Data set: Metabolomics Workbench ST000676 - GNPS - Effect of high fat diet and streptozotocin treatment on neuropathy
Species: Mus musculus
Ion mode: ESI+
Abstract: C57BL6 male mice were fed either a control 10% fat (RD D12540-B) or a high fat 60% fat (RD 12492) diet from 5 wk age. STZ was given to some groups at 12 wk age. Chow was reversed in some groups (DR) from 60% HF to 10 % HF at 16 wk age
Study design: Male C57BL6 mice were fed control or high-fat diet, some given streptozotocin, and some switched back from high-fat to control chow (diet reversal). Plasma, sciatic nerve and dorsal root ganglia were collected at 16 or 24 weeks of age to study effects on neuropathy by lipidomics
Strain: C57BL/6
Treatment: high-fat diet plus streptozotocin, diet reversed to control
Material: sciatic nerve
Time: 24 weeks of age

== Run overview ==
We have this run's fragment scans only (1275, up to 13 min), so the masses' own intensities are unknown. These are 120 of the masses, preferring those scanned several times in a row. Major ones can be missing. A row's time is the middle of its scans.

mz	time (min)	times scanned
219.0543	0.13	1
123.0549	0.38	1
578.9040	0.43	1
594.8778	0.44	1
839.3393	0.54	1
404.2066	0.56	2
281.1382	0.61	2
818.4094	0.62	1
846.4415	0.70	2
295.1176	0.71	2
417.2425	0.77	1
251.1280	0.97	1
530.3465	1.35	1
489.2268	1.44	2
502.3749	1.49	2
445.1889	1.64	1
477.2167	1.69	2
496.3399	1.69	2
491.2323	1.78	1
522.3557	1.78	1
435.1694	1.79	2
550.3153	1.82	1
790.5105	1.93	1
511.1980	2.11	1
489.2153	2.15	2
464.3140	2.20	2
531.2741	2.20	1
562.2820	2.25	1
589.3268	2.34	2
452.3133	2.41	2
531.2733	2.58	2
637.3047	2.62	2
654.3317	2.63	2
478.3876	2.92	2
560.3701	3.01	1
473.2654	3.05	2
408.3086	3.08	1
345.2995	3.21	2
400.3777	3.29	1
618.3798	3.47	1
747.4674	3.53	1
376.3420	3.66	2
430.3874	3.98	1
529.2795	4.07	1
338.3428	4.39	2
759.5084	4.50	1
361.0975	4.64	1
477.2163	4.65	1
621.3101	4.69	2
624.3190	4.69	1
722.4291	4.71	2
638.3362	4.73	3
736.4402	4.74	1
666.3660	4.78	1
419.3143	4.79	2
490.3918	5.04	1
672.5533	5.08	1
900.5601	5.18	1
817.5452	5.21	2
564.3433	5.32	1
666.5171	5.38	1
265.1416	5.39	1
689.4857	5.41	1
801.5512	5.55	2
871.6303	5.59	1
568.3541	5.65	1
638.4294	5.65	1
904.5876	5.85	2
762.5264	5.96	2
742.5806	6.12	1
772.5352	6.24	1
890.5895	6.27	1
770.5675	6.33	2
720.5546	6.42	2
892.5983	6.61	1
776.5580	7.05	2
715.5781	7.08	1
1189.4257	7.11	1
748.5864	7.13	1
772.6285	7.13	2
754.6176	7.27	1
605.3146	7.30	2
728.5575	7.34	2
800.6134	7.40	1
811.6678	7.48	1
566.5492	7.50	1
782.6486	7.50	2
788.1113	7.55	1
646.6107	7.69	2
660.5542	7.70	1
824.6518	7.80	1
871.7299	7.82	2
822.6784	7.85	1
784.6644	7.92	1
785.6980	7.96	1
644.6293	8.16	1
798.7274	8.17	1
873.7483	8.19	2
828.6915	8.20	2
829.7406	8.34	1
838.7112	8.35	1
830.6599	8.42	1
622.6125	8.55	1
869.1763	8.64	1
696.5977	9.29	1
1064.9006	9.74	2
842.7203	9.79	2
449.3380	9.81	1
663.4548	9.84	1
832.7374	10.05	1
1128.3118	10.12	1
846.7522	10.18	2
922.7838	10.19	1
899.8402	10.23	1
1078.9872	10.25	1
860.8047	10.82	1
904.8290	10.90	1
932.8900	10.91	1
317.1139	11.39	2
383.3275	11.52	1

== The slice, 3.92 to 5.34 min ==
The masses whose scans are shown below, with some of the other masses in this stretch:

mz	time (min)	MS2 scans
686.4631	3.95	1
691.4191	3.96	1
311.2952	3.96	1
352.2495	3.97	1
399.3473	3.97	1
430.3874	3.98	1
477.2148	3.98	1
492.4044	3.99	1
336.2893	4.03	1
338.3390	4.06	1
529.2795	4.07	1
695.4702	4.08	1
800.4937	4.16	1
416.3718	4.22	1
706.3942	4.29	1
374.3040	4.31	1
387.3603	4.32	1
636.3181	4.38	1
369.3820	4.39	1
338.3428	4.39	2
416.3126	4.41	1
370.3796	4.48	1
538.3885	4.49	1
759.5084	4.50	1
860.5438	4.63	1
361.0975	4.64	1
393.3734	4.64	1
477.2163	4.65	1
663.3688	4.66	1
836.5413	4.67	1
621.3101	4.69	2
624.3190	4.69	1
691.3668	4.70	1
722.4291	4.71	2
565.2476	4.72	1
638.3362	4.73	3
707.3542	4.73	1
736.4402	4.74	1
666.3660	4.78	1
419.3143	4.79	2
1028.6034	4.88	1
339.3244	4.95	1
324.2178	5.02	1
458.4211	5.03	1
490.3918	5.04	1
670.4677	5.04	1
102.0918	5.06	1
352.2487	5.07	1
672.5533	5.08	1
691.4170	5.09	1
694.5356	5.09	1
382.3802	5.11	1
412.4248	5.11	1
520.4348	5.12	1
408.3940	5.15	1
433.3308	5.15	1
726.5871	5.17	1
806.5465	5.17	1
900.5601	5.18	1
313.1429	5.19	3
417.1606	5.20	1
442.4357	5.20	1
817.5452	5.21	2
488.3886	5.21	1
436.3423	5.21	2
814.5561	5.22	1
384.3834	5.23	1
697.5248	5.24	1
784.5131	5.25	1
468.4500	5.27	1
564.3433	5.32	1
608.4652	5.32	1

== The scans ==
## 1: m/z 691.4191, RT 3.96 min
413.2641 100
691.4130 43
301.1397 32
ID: Tentative composition C40H60NaO8+. A better scan would help confirm this.
Peak assignments:
301.1397 C16H22NaO4+
413.2641 C24H38NaO4+
691.4130 precursor

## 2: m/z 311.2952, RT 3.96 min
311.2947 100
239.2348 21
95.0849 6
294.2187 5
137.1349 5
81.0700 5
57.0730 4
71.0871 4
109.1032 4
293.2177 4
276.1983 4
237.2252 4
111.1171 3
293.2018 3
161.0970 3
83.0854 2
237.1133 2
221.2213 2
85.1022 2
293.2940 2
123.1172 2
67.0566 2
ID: Composition C20H39O2+; not identified further. A better scan would help confirm this.

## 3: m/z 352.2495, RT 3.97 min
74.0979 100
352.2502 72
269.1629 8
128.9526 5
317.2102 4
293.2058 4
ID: Tentative composition C20H34NO4+. A better scan would help confirm this.

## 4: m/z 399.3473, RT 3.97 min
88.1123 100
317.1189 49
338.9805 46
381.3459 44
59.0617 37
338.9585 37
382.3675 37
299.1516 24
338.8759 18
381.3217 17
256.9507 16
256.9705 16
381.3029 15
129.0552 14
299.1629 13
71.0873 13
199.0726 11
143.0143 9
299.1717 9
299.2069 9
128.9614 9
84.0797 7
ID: By mass alone: 129.0552 C6H9O3+, 88.1123 C5H14N+, 84.0797 C5H10N+. No confident formula. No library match.

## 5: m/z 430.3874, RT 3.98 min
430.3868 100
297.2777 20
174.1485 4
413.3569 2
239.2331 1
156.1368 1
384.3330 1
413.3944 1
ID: Composition C25H52NO4+; not identified further. Class: Fatty Acyls. A better scan would help confirm this.
Peak assignments:
174.1485 C9H20NO2+
297.2777 C19H37O2+
430.3868 precursor

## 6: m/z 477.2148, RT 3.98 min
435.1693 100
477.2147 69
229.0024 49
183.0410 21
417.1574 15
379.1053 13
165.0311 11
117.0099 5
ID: Tentative composition C22H39O7P2+.
Peak assignments:
165.0311 C5H10O4P+
229.0024 C5H11O6P2+
379.1053 C15H25O7P2+ (C7H14 lost)
417.1574 C19H31O6P2+ (C3H8O lost)
435.1693 C19H33O7P2+ (C3H6 lost)
477.2147 precursor

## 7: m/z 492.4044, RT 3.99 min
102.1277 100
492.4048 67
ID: Tentative composition C30H54NO4+.

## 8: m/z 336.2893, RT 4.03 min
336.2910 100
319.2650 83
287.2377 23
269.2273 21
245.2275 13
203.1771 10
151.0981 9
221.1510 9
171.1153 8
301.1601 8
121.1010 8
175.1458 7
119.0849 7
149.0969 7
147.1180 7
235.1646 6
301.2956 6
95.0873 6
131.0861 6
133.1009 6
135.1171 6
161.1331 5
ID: Tentative composition C21H38NO2+. This spectrum alone may not be enough to confirm it.

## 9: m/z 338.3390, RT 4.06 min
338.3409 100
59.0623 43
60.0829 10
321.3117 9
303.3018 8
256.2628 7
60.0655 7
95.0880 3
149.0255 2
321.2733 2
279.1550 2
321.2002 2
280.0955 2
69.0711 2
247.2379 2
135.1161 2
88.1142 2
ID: Composition C22H44NO+; not identified further. A better scan would help confirm this.

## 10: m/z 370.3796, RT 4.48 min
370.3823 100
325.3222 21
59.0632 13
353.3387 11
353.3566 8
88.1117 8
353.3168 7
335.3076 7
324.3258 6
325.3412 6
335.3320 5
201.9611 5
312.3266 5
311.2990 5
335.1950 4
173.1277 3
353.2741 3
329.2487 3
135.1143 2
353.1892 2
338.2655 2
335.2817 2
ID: Neutral losses: C2H7N to 325.3222. By mass alone: 88.1117 C5H14N+. No confident formula. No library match.

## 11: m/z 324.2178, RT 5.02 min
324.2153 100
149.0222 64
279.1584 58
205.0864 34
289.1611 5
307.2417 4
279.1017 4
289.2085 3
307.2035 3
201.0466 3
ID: Formula candidates: C18H30NO4+ 0.12. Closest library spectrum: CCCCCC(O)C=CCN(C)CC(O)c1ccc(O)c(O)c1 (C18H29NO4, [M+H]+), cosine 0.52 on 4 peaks; too weak to name it.

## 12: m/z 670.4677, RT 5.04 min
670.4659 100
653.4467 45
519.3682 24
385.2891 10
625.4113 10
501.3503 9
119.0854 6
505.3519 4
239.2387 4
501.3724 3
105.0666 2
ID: Neutral losses: C2H7N to 625.4113. By mass alone: 119.0854 C9H11+. No confident formula. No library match.

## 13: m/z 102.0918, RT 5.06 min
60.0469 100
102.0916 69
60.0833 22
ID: Tentative composition C5H12NO+.

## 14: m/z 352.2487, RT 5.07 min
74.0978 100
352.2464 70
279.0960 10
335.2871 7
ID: Tentative composition C20H34NO4+. A better scan would help confirm this.

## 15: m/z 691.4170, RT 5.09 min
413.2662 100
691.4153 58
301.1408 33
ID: Ion C40H60NaO8+, likely [M+Na]+ of C40H60O8; structure open.
Peak assignments:
301.1408 C16H22NaO4+
691.4153 precursor

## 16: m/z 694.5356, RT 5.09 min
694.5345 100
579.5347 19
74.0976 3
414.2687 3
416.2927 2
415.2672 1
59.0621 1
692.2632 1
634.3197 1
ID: Tentative composition C37H77NO8P+. A better scan would help confirm this.

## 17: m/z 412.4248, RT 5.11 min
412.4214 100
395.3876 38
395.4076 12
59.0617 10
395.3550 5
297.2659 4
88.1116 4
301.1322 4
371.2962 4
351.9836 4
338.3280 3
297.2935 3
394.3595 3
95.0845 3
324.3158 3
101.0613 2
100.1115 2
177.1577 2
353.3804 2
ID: By mass alone: 100.1115 C6H14N+, 88.1116 C5H14N+. No confident formula. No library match.

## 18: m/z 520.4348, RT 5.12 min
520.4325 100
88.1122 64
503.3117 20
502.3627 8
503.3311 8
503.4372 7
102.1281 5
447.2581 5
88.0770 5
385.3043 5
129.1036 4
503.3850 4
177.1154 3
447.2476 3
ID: By mass alone: 102.1281 C6H16N+, 88.1122 C5H14N+. No confident formula. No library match.

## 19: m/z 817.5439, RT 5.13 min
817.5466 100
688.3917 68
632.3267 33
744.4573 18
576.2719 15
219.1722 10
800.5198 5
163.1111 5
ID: Tentative composition C48H73N4O7+. A better scan would help confirm this.
Peak assignments:
163.1111 C11H15O+
219.1722 C13H21N3+•
576.2719 C32H38N3O7+
688.3917 C40H54N3O7+
744.4573 C44H62N3O7+ (C4H11N lost)
800.5198 C48H70N3O7+ (NH3 lost)
817.5466 precursor

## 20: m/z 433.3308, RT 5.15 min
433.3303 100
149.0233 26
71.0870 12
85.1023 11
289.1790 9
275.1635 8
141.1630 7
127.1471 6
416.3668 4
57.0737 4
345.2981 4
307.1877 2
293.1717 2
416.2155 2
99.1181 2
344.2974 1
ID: Ion C27H45O4+, likely [M+H]+ of C27H44O4; structure open. Class: Benzene and substituted derivatives. A better scan would help confirm this.
Ranked candidates for C27H44O4 [M+H]+:
2-O-decyl 1-O-nonyl benzene-1,2-dicarboxylate, CCCCCCCCCCOC(=O)c1ccccc1C(=O)OCCCCCCCCC 13%
other 87%
Peak assignments:
127.1471 C9H19+
141.1630 C10H21+
149.0233 C8H5O3+
275.1635 C17H23O3+
289.1790 C18H25O3+
345.2981 C20H41O4+ (C7H4 lost)
433.3303 precursor

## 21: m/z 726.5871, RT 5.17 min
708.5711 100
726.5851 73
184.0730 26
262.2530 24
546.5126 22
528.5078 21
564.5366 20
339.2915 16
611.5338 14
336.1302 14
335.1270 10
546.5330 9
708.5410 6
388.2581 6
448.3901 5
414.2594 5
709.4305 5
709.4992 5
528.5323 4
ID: Composition C42H80NO8+; not identified further.

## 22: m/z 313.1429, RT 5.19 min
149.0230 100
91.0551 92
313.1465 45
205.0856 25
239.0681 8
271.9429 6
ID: Likely Benzyl butyl phthalate, CCCCOC(=O)c1ccccc1C(=O)OCc1ccccc1 or a close isomer (C19H20O4, [M+H]+). Class: Benzene and substituted derivatives.
Ranked candidates for C19H20O4 [M+H]+:
Benzyl butyl phthalate, CCCCOC(=O)c1ccccc1C(=O)OCc1ccccc1 45%
other 55%
Peak assignments:
91.0551 C7H7+
149.0230 C8H5O3+
205.0856 C12H13O3+
313.1465 precursor

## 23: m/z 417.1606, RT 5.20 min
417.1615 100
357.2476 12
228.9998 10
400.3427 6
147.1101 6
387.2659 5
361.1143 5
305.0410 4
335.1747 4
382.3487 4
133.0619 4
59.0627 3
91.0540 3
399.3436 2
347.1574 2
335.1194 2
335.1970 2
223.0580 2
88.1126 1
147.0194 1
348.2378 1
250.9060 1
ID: By mass alone: 91.0540 C7H7+, 88.1126 C5H14N+. No confident formula. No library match.

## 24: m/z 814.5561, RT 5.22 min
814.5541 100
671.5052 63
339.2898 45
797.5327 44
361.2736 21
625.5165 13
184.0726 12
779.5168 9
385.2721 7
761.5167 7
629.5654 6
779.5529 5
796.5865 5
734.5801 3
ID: Composition C44H81NO10P+; not identified further. Class: Glycerophospholipids.
Peak assignments:
184.0726 C5H15NO4P+
339.2898 C21H39O3+
361.2736 C23H37O3+
761.5167 C40H76NO10P+•
779.5168 C44H76O9P+ (H2O + NH3 lost)
797.5327 C44H78O10P+ (NH3 lost)
814.5541 precursor

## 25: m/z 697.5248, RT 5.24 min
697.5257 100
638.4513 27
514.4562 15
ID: Ion C37H75N2NaO6P+, likely [M+Na]+ of C37H75N2O6P; structure open.
Peak assignments:
638.4513 C34H66NNaO6P+ (C3H9N lost)
697.5257 precursor

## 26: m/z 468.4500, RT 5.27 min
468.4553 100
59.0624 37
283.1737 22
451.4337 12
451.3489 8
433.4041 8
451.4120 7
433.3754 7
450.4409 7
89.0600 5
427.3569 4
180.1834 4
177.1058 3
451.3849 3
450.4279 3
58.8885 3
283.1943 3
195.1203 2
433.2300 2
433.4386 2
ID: Neutral losses: H2O to 450.4409. By mass alone: 89.0600 C4H9O2+. No confident formula. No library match.

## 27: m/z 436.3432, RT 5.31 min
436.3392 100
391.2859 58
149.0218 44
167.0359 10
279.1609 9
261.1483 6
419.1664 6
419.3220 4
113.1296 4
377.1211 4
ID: Composition C26H46NO4+; not identified further. A better scan would help confirm this.

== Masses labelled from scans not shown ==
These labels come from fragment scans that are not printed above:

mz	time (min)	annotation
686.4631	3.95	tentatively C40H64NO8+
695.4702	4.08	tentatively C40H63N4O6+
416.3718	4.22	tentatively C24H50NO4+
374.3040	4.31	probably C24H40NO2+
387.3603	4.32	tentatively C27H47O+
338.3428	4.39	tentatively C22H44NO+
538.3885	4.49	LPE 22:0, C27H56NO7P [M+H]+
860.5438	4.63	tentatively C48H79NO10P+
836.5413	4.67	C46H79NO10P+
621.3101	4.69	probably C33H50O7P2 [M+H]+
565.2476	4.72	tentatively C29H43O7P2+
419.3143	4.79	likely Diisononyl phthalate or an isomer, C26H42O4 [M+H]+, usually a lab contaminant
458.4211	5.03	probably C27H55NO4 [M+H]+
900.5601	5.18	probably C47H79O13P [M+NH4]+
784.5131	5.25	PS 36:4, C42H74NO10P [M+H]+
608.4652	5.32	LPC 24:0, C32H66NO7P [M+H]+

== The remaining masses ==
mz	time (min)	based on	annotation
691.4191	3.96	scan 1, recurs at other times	tentatively C40H60NaO8+ (perhaps background, or a peak's tail)
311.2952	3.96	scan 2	probably C20H39O2+
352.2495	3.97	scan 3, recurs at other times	tentatively C20H34NO4+ (perhaps background, or a peak's tail)
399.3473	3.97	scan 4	unlabelled
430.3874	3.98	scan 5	probably C25H52NO4+
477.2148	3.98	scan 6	tentatively C22H39O7P2+
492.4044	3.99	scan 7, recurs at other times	tentatively C30H54NO4+ (perhaps background, or a peak's tail)
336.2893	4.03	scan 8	tentatively C21H38NO2+
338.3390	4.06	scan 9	probably C22H44NO+
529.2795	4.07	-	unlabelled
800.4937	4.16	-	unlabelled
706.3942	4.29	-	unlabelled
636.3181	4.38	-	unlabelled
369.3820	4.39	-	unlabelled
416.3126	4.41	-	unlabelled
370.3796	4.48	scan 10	unlabelled
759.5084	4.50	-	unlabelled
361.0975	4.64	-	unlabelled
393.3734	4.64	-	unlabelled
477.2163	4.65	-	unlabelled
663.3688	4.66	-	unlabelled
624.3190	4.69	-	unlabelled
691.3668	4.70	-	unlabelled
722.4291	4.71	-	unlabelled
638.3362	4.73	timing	probably [M+NH4]+ of the molecule that gives 621.3101 (C33H50O7P2)
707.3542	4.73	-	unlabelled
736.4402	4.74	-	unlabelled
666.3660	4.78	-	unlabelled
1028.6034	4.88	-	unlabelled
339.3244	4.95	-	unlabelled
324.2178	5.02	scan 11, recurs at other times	unlabelled (perhaps background, or a peak's tail)
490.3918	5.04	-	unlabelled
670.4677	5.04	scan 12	unlabelled
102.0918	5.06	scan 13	tentatively C5H12NO+
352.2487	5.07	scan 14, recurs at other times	tentatively C20H34NO4+ (perhaps background, or a peak's tail)
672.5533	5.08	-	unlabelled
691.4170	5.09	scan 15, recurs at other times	probably C40H60O8 [M+Na]+ (perhaps background, or a peak's tail)
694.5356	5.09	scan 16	tentatively C37H77NO8P+
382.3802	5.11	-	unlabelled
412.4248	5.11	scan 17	unlabelled
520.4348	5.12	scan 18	unlabelled
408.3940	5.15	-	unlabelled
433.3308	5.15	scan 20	probably C27H44O4 [M+H]+
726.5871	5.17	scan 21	probably C42H80NO8+
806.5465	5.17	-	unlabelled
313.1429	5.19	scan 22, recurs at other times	likely Benzyl butyl phthalate or an isomer, C19H20O4 [M+H]+, usually a lab contaminant (perhaps background, or a peak's tail)
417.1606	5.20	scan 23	unlabelled
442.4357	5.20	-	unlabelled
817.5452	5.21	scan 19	tentatively C48H73N4O7+
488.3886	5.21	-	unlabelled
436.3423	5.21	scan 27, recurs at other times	probably C26H46NO4+ (perhaps background, or a peak's tail)
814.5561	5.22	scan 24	C44H81NO10P+
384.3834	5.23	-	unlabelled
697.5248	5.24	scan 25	probably C37H75N2O6P [M+Na]+
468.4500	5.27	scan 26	unlabelled
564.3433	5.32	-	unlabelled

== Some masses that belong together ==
- At 4.69 min, 2 masses probably come from one molecule, C33H50O7P2: 621.3101 [M+H]+ and 638.3362 [M+NH4]+.